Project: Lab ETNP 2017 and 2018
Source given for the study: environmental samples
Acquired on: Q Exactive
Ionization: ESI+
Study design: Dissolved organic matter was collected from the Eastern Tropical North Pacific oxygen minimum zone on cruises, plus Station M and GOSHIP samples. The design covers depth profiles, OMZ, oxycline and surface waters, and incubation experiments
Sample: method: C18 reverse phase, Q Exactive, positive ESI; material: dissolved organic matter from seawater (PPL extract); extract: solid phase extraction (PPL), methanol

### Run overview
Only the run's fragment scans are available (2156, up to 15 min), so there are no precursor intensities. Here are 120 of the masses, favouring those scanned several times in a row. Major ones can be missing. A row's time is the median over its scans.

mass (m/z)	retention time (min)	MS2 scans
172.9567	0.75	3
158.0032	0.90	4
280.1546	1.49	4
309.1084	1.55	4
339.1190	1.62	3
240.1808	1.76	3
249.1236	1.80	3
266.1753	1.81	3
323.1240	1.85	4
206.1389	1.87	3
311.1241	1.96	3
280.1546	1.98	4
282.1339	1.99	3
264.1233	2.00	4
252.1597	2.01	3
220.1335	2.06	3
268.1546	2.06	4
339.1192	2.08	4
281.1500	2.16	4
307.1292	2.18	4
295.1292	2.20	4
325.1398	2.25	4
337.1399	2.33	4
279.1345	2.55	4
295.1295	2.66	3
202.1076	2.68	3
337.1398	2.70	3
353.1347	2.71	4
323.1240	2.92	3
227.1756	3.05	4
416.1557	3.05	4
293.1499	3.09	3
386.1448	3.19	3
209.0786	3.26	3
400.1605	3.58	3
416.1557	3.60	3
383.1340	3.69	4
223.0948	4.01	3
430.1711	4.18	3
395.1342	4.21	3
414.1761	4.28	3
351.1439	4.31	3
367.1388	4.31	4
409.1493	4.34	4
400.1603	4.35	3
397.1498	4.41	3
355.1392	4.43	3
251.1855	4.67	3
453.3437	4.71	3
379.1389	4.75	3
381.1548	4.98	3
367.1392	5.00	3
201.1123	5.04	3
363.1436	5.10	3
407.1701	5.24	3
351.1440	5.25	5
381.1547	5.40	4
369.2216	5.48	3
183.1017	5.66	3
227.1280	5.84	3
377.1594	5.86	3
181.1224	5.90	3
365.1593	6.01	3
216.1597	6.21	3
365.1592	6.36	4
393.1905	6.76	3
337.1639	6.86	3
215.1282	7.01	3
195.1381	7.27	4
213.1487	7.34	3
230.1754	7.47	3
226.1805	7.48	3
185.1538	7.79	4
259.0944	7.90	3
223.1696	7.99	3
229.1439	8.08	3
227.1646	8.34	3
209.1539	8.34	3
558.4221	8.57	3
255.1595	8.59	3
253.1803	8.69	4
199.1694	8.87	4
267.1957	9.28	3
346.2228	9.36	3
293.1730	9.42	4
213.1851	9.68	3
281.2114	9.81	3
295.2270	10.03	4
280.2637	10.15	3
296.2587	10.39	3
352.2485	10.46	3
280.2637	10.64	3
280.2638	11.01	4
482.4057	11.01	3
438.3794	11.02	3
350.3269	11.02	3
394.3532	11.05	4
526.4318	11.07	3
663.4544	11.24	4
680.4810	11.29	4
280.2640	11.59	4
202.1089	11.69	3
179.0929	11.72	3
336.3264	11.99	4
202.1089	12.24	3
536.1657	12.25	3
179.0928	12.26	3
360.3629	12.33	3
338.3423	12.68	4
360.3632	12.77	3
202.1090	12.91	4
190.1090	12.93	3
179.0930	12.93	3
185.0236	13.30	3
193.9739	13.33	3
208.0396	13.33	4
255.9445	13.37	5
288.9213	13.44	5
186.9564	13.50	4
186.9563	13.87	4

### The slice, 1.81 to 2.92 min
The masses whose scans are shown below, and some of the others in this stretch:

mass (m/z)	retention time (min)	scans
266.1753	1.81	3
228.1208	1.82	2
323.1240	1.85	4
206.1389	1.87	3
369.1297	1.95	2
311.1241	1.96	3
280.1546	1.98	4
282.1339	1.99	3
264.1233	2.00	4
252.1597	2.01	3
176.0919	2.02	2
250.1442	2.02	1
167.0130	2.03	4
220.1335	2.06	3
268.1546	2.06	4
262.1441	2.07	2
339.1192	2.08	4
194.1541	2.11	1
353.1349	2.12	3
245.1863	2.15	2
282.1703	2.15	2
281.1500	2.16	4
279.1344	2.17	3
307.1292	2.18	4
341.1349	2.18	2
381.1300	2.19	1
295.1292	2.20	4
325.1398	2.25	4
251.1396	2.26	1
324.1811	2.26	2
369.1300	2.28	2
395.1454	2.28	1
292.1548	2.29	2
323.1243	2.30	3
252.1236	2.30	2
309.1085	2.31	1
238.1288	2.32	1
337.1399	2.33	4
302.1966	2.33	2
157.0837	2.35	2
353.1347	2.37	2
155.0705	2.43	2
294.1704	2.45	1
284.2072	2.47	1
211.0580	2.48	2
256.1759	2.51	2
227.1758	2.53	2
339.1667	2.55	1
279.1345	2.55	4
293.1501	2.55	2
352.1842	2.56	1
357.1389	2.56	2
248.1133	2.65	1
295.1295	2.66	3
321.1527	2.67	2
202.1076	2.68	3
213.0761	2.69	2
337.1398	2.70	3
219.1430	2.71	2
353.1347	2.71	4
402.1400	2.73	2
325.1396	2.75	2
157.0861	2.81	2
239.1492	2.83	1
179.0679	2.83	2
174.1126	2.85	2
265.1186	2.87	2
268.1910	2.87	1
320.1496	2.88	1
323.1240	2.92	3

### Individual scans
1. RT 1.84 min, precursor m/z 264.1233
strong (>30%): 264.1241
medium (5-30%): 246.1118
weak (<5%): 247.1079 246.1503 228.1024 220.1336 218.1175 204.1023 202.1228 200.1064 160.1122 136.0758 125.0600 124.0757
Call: Ion formula C14H18NO4+; adduct and structure open.
Fragment ions: 124.0757 C7H10NO+; 125.0600 C7H9O2+; 136.0758 C8H10NO+; 160.1122 C11H14N+; 200.1064 C13H14NO+ loss of CH2O2 + H2O; 202.1228 C13H16NO+ loss of CH2O3; 204.1023 C12H14NO2+ loss of C2H4O2; 218.1175 C13H16NO2+ loss of CH2O2; 220.1336 C13H18NO2+ loss of CO2; 228.1024 C14H14NO2+ loss of 2 H2O; 246.1118 C14H16NO3+ loss of H2O; 264.1241 C14H18NO4+ (precursor)

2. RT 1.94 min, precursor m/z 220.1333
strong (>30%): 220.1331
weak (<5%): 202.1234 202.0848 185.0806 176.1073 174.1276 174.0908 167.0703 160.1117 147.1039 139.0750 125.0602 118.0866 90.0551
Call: Likely formula C13H17NO2 ([M+H]+, ion C13H18NO2+).
Fragment ions: 90.0551 C3H8NO2+; 118.0866 C5H12NO2+; 125.0602 C7H9O2+ loss of C6H9N; 139.0750 C8H11O2+ loss of C5H7N; 147.1039 C10H13N+•; 160.1117 C11H14N+ loss of C2H4O2; 174.0908 C11H12NO+ loss of C2H6O; 174.1276 C12H16N+ loss of CH2O2; 176.1073 C11H14NO+ loss of C2H4O; 202.1234 C13H16NO+ loss of H2O; 220.1331 C13H18NO2+ (precursor)

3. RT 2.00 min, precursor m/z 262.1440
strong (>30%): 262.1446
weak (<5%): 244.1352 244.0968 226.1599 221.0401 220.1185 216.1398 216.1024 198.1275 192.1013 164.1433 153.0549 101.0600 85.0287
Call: Likely formula C15H19NO3 ([M+H]+, ion C15H20NO3+).
Fragment ions: 85.0287 C4H5O2+; 101.0600 C5H9O2+; 153.0549 C8H9O3+; 164.1433 C11H18N+ loss of C4H2O3; 192.1013 C11H14NO2+ loss of C4H6O; 198.1275 C14H16N+ loss of CH2O2 + H2O; 216.1024 C13H14NO2+ loss of C2H6O; 262.1446 C15H20NO3+ (precursor)

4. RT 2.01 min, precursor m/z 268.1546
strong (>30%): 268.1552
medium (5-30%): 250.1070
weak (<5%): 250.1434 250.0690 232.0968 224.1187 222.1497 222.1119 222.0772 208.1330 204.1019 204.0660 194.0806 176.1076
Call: Ion formula C14H22NO4+; adduct and structure open.

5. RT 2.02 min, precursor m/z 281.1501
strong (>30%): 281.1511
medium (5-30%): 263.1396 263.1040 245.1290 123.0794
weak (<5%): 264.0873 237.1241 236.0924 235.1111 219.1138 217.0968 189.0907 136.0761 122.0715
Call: Ion formula C14H21N2O4+; adduct and structure open.
Fragment ions: 136.0761 C8H10NO+; 189.0907 C12H13O2+ loss of C2H8N2O2; 217.0968 C12H13N2O2+; 219.1138 C12H15N2O2+ loss of C2H6O2; 236.0924 C12H14NO4+ loss of C2H7N; 237.1241 C12H17N2O3+ loss of C2H4O; 245.1290 C14H17N2O2+ loss of 2 H2O; 263.1396 C14H19N2O3+ loss of H2O; 281.1511 C14H21N2O4+ (precursor)

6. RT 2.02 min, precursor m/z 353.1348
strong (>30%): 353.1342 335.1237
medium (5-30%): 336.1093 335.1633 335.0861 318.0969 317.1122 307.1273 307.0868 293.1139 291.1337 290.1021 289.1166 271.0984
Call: Tentative composition C16H21N2O7+.
Fragment ions: 289.1166 C12H19NO7+•; 290.1021 C15H16NO5+ loss of CH5NO2; 291.1337 C15H19N2O4+ loss of CH2O3; 293.1139 C14H17N2O5+ loss of C2H4O2; 318.0969 C16H16NO6+ loss of H2O + NH3; 335.1237 C16H19N2O6+ loss of H2O; 336.1093 C16H18NO7+ loss of NH3; 353.1342 C16H21N2O7+ (precursor)

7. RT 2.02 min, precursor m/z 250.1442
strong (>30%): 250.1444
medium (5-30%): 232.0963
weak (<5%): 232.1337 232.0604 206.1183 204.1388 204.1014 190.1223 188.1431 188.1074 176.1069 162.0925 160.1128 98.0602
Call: Ion formula C14H20NO3+; adduct and structure open.
Fragment ions: 98.0602 C5H8NO+; 160.1128 C11H14N+ loss of C3H6O3; 162.0925 C10H12NO+ loss of C4H8O2; 176.1069 C11H14NO+ loss of C3H6O2; 188.1074 C12H14NO+ loss of C2H6O2; 188.1431 C13H18N+ loss of CH2O3; 190.1223 C12H16NO+ loss of C2H4O2; 204.1014 C12H14NO2+ loss of C2H6O; 204.1388 C13H18NO+ loss of CH2O2; 206.1183 C12H16NO2+ loss of C2H4O; 232.1337 C14H18NO2+ loss of H2O; 250.1444 C14H20NO3+ (precursor)

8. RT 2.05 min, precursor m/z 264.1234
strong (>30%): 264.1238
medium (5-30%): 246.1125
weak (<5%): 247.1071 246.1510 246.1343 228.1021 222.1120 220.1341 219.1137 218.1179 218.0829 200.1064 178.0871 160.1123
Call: Ion formula C14H18NO4+; adduct and structure open.
Fragment ions: 160.1123 C11H14N+; 178.0871 C10H12NO2+ loss of C4H6O2; 200.1064 C13H14NO+ loss of CH2O2 + H2O; 218.1179 C13H16NO2+ loss of CH2O2; 220.1341 C13H18NO2+ loss of CO2; 222.1120 C12H16NO3+ loss of C2H2O; 228.1021 C14H14NO2+ loss of 2 H2O; 246.1125 C14H16NO3+ loss of H2O; 264.1238 C14H18NO4+ (precursor)

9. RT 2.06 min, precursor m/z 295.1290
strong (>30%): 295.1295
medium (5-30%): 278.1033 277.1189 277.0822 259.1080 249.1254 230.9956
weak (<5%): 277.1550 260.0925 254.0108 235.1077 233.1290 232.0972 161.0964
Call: Ion formula C14H19N2O5+; adduct and structure open.
Fragment ions: 161.0964 C11H13O+; 232.0972 C13H14NO3+ loss of CH5NO2; 233.1290 C13H17N2O2+ loss of CH2O3; 235.1077 C12H15N2O3+ loss of C2H4O2; 259.1080 C14H15N2O3+ loss of 2 H2O; 260.0925 C14H14NO4+ loss of H2O + NH3; 277.1189 C14H17N2O4+ loss of H2O; 278.1033 C14H16NO5+ loss of NH3; 295.1295 C14H19N2O5+ (precursor)

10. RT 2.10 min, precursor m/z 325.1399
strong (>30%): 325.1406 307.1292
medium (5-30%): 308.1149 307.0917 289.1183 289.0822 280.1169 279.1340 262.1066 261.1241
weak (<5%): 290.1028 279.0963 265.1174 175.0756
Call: Ion formula C15H21N2O6+; adduct and structure open.
Fragment ions: 175.0756 C11H11O2+; 261.1241 C14H17N2O3+ loss of CH2O2 + H2O; 279.1340 C14H19N2O4+ loss of CH2O2; 289.1183 C15H17N2O4+ loss of 2 H2O; 290.1028 C15H16NO5+ loss of H2O + NH3; 307.1292 C15H19N2O5+ loss of H2O; 325.1406 C15H21N2O6+ (precursor)

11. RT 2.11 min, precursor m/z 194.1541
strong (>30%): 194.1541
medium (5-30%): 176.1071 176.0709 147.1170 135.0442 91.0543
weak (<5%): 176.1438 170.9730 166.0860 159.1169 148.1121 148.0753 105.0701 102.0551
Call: Likely formula C12H19NO ([M+H]+, ion C12H20NO+).
Fragment ions: 91.0543 C7H7+; 105.0701 C8H9+ loss of C4H11NO; 147.1170 C11H15+ loss of CH5NO; 148.1121 C10H14N+ loss of C2H6O; 159.1169 C12H15+ loss of H2O + NH3; 176.1438 C12H18N+ loss of H2O; 194.1541 C12H20NO+ (precursor)

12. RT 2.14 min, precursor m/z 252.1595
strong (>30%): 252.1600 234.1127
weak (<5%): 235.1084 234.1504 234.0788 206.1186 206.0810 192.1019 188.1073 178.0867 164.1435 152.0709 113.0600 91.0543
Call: Tentative composition C14H22NO3+.

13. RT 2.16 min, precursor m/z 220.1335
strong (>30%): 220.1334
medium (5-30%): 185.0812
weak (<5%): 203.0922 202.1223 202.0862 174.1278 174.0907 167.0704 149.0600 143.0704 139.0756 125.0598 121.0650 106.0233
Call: Tentative composition C13H18NO2+.

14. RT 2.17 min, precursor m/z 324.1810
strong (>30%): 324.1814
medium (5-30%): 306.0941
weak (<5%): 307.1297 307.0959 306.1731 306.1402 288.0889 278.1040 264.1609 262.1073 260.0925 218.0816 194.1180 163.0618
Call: Tentative composition C17H26NO5+. A better scan would help confirm this.

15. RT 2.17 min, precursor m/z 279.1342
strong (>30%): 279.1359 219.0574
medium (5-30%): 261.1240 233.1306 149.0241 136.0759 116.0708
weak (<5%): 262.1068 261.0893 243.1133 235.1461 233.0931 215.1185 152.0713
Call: Ion formula C14H19N2O4+; adduct and structure open. A better scan would help confirm this.
Fragment ions: 116.0708 C5H10NO2+; 136.0759 C8H10NO+; 149.0241 C8H5O3+; 152.0713 C8H10NO2+; 215.1185 C13H15N2O+ loss of CH2O2 + H2O; 233.0931 C12H13N2O3+ loss of C2H6O; 243.1133 C14H15N2O2+ loss of 2 H2O; 261.1240 C14H17N2O3+ loss of H2O; 262.1068 C14H16NO4+ loss of NH3; 279.1359 C14H19N2O4+ (precursor)

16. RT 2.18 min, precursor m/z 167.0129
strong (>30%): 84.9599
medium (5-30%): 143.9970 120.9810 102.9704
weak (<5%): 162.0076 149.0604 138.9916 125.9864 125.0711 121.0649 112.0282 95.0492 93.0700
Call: Likely inorganic or metal-containing ion.

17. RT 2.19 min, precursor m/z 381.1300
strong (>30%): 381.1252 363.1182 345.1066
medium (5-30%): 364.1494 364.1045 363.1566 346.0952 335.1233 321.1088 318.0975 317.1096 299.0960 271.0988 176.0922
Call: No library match. Formula: undetermined. Losses from the precursor: NH3 to 364.1045, CH2O2 to 335.1233, C2H4O2 to 321.1088.

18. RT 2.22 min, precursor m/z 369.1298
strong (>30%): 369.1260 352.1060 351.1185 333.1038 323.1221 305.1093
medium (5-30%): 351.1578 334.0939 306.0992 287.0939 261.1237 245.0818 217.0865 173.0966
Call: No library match. Formula: undetermined. Losses from the precursor: H2O to 351.1185, H2O + NH3 to 334.0939.

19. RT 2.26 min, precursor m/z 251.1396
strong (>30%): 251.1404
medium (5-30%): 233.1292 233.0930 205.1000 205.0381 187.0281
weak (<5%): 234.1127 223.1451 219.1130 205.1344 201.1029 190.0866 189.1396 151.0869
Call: Ion formula C13H19N2O3+; adduct and structure open.

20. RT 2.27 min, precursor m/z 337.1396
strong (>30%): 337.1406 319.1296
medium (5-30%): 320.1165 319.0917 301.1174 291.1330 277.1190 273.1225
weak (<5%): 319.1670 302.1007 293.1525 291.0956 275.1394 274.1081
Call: Likely formula C16H20N2O6 ([M+H]+, ion C16H21N2O6+).

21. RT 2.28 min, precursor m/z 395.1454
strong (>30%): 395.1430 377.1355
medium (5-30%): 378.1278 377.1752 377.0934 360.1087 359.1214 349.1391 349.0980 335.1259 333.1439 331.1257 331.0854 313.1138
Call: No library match. Formula: undetermined. Losses from the precursor: H2O to 377.1355, H2O + NH3 to 360.1087, CH2O2 to 349.1391.

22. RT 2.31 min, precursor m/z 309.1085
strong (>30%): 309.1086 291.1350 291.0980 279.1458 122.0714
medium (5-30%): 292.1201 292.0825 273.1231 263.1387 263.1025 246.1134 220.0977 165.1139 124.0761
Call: Ion formula C14H17N2O6+; adduct and structure open. A better scan would help confirm this.

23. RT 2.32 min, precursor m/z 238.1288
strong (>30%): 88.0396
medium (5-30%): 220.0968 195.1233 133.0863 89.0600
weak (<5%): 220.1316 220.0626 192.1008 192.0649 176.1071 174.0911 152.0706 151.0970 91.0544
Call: Likely 2-[2-[2-(2-hydroxyethoxy)ethoxy]ethoxy]ethyl carbamate, NC(=O)OCCOCCOCCOCCO (C9H19NO6, [M+H]+). Likely class: Carboxylic acids and derivatives.
Possible structures for C9H19NO6 [M+H]+ (probability): 2-[2-[2-(2-hydroxyethoxy)ethoxy]ethoxy]ethyl carbamate, NC(=O)OCCOCCOCCOCCO (0.73); not listed (0.27)
Fragment ions: 88.0396 C3H6NO2+; 89.0600 C4H9O2+ from *CCOCCO; 133.0863 C6H13O3+ from *CCOCCOCCO; 195.1233 C8H19O5+ loss of HNCO

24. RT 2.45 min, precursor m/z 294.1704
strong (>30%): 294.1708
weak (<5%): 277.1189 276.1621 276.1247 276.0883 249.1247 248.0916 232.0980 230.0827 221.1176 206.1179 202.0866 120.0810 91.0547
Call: Tentative composition C16H24NO4+.

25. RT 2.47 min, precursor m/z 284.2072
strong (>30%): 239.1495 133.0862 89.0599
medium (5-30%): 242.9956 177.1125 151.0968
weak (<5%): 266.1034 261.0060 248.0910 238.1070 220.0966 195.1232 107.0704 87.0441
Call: Tentatively 3,6,9,12,15-Pentaoxaheptadecan-1-ol, CCOCCOCCOCCOCCOCCO (C12H26O6, [M+NH4]+).
Possible structures for C12H26O6 [M+NH4]+ (probability): 3,6,9,12,15-Pentaoxaheptadecan-1-ol, CCOCCOCCOCCOCCOCCO (0.55); not listed (0.45)
Fragment ions: 89.0599 C4H9O2+; 133.0862 C6H13O3+; 151.0968 C6H15O4+; 195.1232 C8H19O5+ loss of C4H11NO; 239.1495 C10H23O6+ loss of C2H7N

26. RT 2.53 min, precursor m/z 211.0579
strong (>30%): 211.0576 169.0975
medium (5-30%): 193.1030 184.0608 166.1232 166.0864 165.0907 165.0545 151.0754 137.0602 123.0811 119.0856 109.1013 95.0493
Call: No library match. Formula: undetermined. Small ions: 95.0493 C6H7O+.

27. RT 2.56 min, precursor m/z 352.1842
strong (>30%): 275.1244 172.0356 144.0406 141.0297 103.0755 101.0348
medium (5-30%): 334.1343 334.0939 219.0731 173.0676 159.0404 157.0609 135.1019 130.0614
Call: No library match. Formula: undetermined. Small ions: 157.0609 C6H9N2O3+, 141.0297 C5H5N2O3+, 135.1019 C6H15O3+, 103.0755 C5H11O2+, 101.0348 C3H5N2O2+.

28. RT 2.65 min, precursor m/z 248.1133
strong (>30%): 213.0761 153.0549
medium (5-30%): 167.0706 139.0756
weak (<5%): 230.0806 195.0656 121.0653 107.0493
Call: Likely formula C10H14O6 ([M+NH4]+, ion C10H18NO6+). A better scan would help confirm this.
Fragment ions: 107.0493 C7H7O+; 139.0756 C8H11O2+; 153.0549 C8H9O3+; 167.0706 C9H11O3+; 195.0656 C10H11O4+ loss of 2 H2O + NH3; 213.0761 C10H13O5+ loss of H2O + NH3

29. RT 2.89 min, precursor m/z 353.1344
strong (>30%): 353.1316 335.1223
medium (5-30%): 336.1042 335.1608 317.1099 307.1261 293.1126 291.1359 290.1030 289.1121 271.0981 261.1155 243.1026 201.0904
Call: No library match. Formula: undetermined. Losses from the precursor: C2H4O2 to 293.1126.

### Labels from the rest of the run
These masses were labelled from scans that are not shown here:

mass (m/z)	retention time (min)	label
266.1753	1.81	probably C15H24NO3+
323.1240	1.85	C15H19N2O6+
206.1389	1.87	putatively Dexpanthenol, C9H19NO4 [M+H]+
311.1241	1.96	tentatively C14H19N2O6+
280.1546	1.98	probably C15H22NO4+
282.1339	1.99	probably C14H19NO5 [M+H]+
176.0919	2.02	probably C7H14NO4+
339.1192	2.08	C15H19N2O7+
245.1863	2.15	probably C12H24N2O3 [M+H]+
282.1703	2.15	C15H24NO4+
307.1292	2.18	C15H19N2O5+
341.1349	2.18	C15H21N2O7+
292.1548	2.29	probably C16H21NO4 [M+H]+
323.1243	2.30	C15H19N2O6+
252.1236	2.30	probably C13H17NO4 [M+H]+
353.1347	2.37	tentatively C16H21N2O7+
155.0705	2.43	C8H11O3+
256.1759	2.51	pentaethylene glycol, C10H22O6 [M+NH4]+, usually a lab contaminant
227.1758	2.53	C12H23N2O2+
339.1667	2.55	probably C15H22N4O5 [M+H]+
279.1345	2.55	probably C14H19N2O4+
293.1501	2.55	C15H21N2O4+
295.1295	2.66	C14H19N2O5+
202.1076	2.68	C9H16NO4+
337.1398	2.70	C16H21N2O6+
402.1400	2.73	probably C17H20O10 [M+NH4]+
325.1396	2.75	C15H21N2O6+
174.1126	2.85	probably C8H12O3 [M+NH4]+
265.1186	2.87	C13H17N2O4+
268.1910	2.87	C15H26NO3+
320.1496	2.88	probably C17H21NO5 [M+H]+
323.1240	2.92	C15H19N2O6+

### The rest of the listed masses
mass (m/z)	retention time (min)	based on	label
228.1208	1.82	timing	probably [M+Na]+ of the molecule that gives 206.1389 (putatively Dexpanthenol)
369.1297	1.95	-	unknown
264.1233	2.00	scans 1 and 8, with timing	probably [M+H-H2O]+ of the molecule that gives 282.1339 (C14H19NO5)
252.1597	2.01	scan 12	tentatively C14H22NO3+
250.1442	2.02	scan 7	C14H20NO3+
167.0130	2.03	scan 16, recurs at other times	probably an inorganic or metal-containing ion (perhaps background, or a peak's tail)
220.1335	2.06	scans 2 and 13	probably C13H17NO2 [M+H]+
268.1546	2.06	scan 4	probably C14H22NO4+
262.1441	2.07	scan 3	probably C15H19NO3 [M+H]+
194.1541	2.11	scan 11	probably C12H19NO [M+H]+
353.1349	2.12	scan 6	tentatively C16H21N2O7+
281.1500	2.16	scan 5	C14H21N2O4+
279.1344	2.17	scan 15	probably C14H19N2O4+
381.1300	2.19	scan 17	unknown
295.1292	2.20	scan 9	C14H19N2O5+
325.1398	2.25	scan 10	C15H21N2O6+
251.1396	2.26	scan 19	probably C13H19N2O3+
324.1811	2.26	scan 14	tentatively C17H26NO5+
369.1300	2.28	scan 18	unknown
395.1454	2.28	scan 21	unknown
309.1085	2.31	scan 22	probably C14H17N2O6+
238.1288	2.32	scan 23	likely 2-[2-[2-(2-hydroxyethoxy)ethoxy]ethoxy]ethyl carbamate, C9H19NO6 [M+H]+, usually a lab contaminant
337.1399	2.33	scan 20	probably C16H20N2O6 [M+H]+
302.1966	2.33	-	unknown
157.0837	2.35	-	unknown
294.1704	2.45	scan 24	tentatively C16H24NO4+
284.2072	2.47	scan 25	tentatively 3,6,9,12,15-Pentaoxaheptadecan-1-ol, C12H26O6 [M+NH4]+, usually a lab contaminant
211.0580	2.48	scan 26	unknown
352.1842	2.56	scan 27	unknown
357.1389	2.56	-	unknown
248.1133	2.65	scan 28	probably C10H14O6 [M+NH4]+
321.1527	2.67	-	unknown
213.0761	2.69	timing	probably [M+H-H2O]+ of the molecule that gives 248.1133 (C10H14O6)
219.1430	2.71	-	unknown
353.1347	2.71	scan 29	unknown
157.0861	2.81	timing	probably [M+H]+ of the molecule that gives 174.1126 (C8H12O3)
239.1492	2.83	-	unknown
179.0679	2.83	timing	probably [M+Na]+ of the molecule that gives 174.1126 (C8H12O3)

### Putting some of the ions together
- At 1.87 min, 2 masses probably come from one molecule, putatively Dexpanthenol (C9H19NO4): 206.1389 [M+H]+ and 228.1208 [M+Na]+.
- At 1.99 min, 2 masses probably come from one molecule, C14H19NO5: 282.1339 [M+H]+ and 264.1233 [M+H-H2O]+.
- At 2.65 min, 2 masses probably come from one molecule, C10H14O6: 248.1133 [M+NH4]+ and 213.0761 [M+H-H2O]+.
- At 2.85 min, 3 masses probably come from one molecule, C8H12O3: 174.1126 [M+NH4]+, 157.0861 [M+H]+ and 179.0679 [M+Na]+.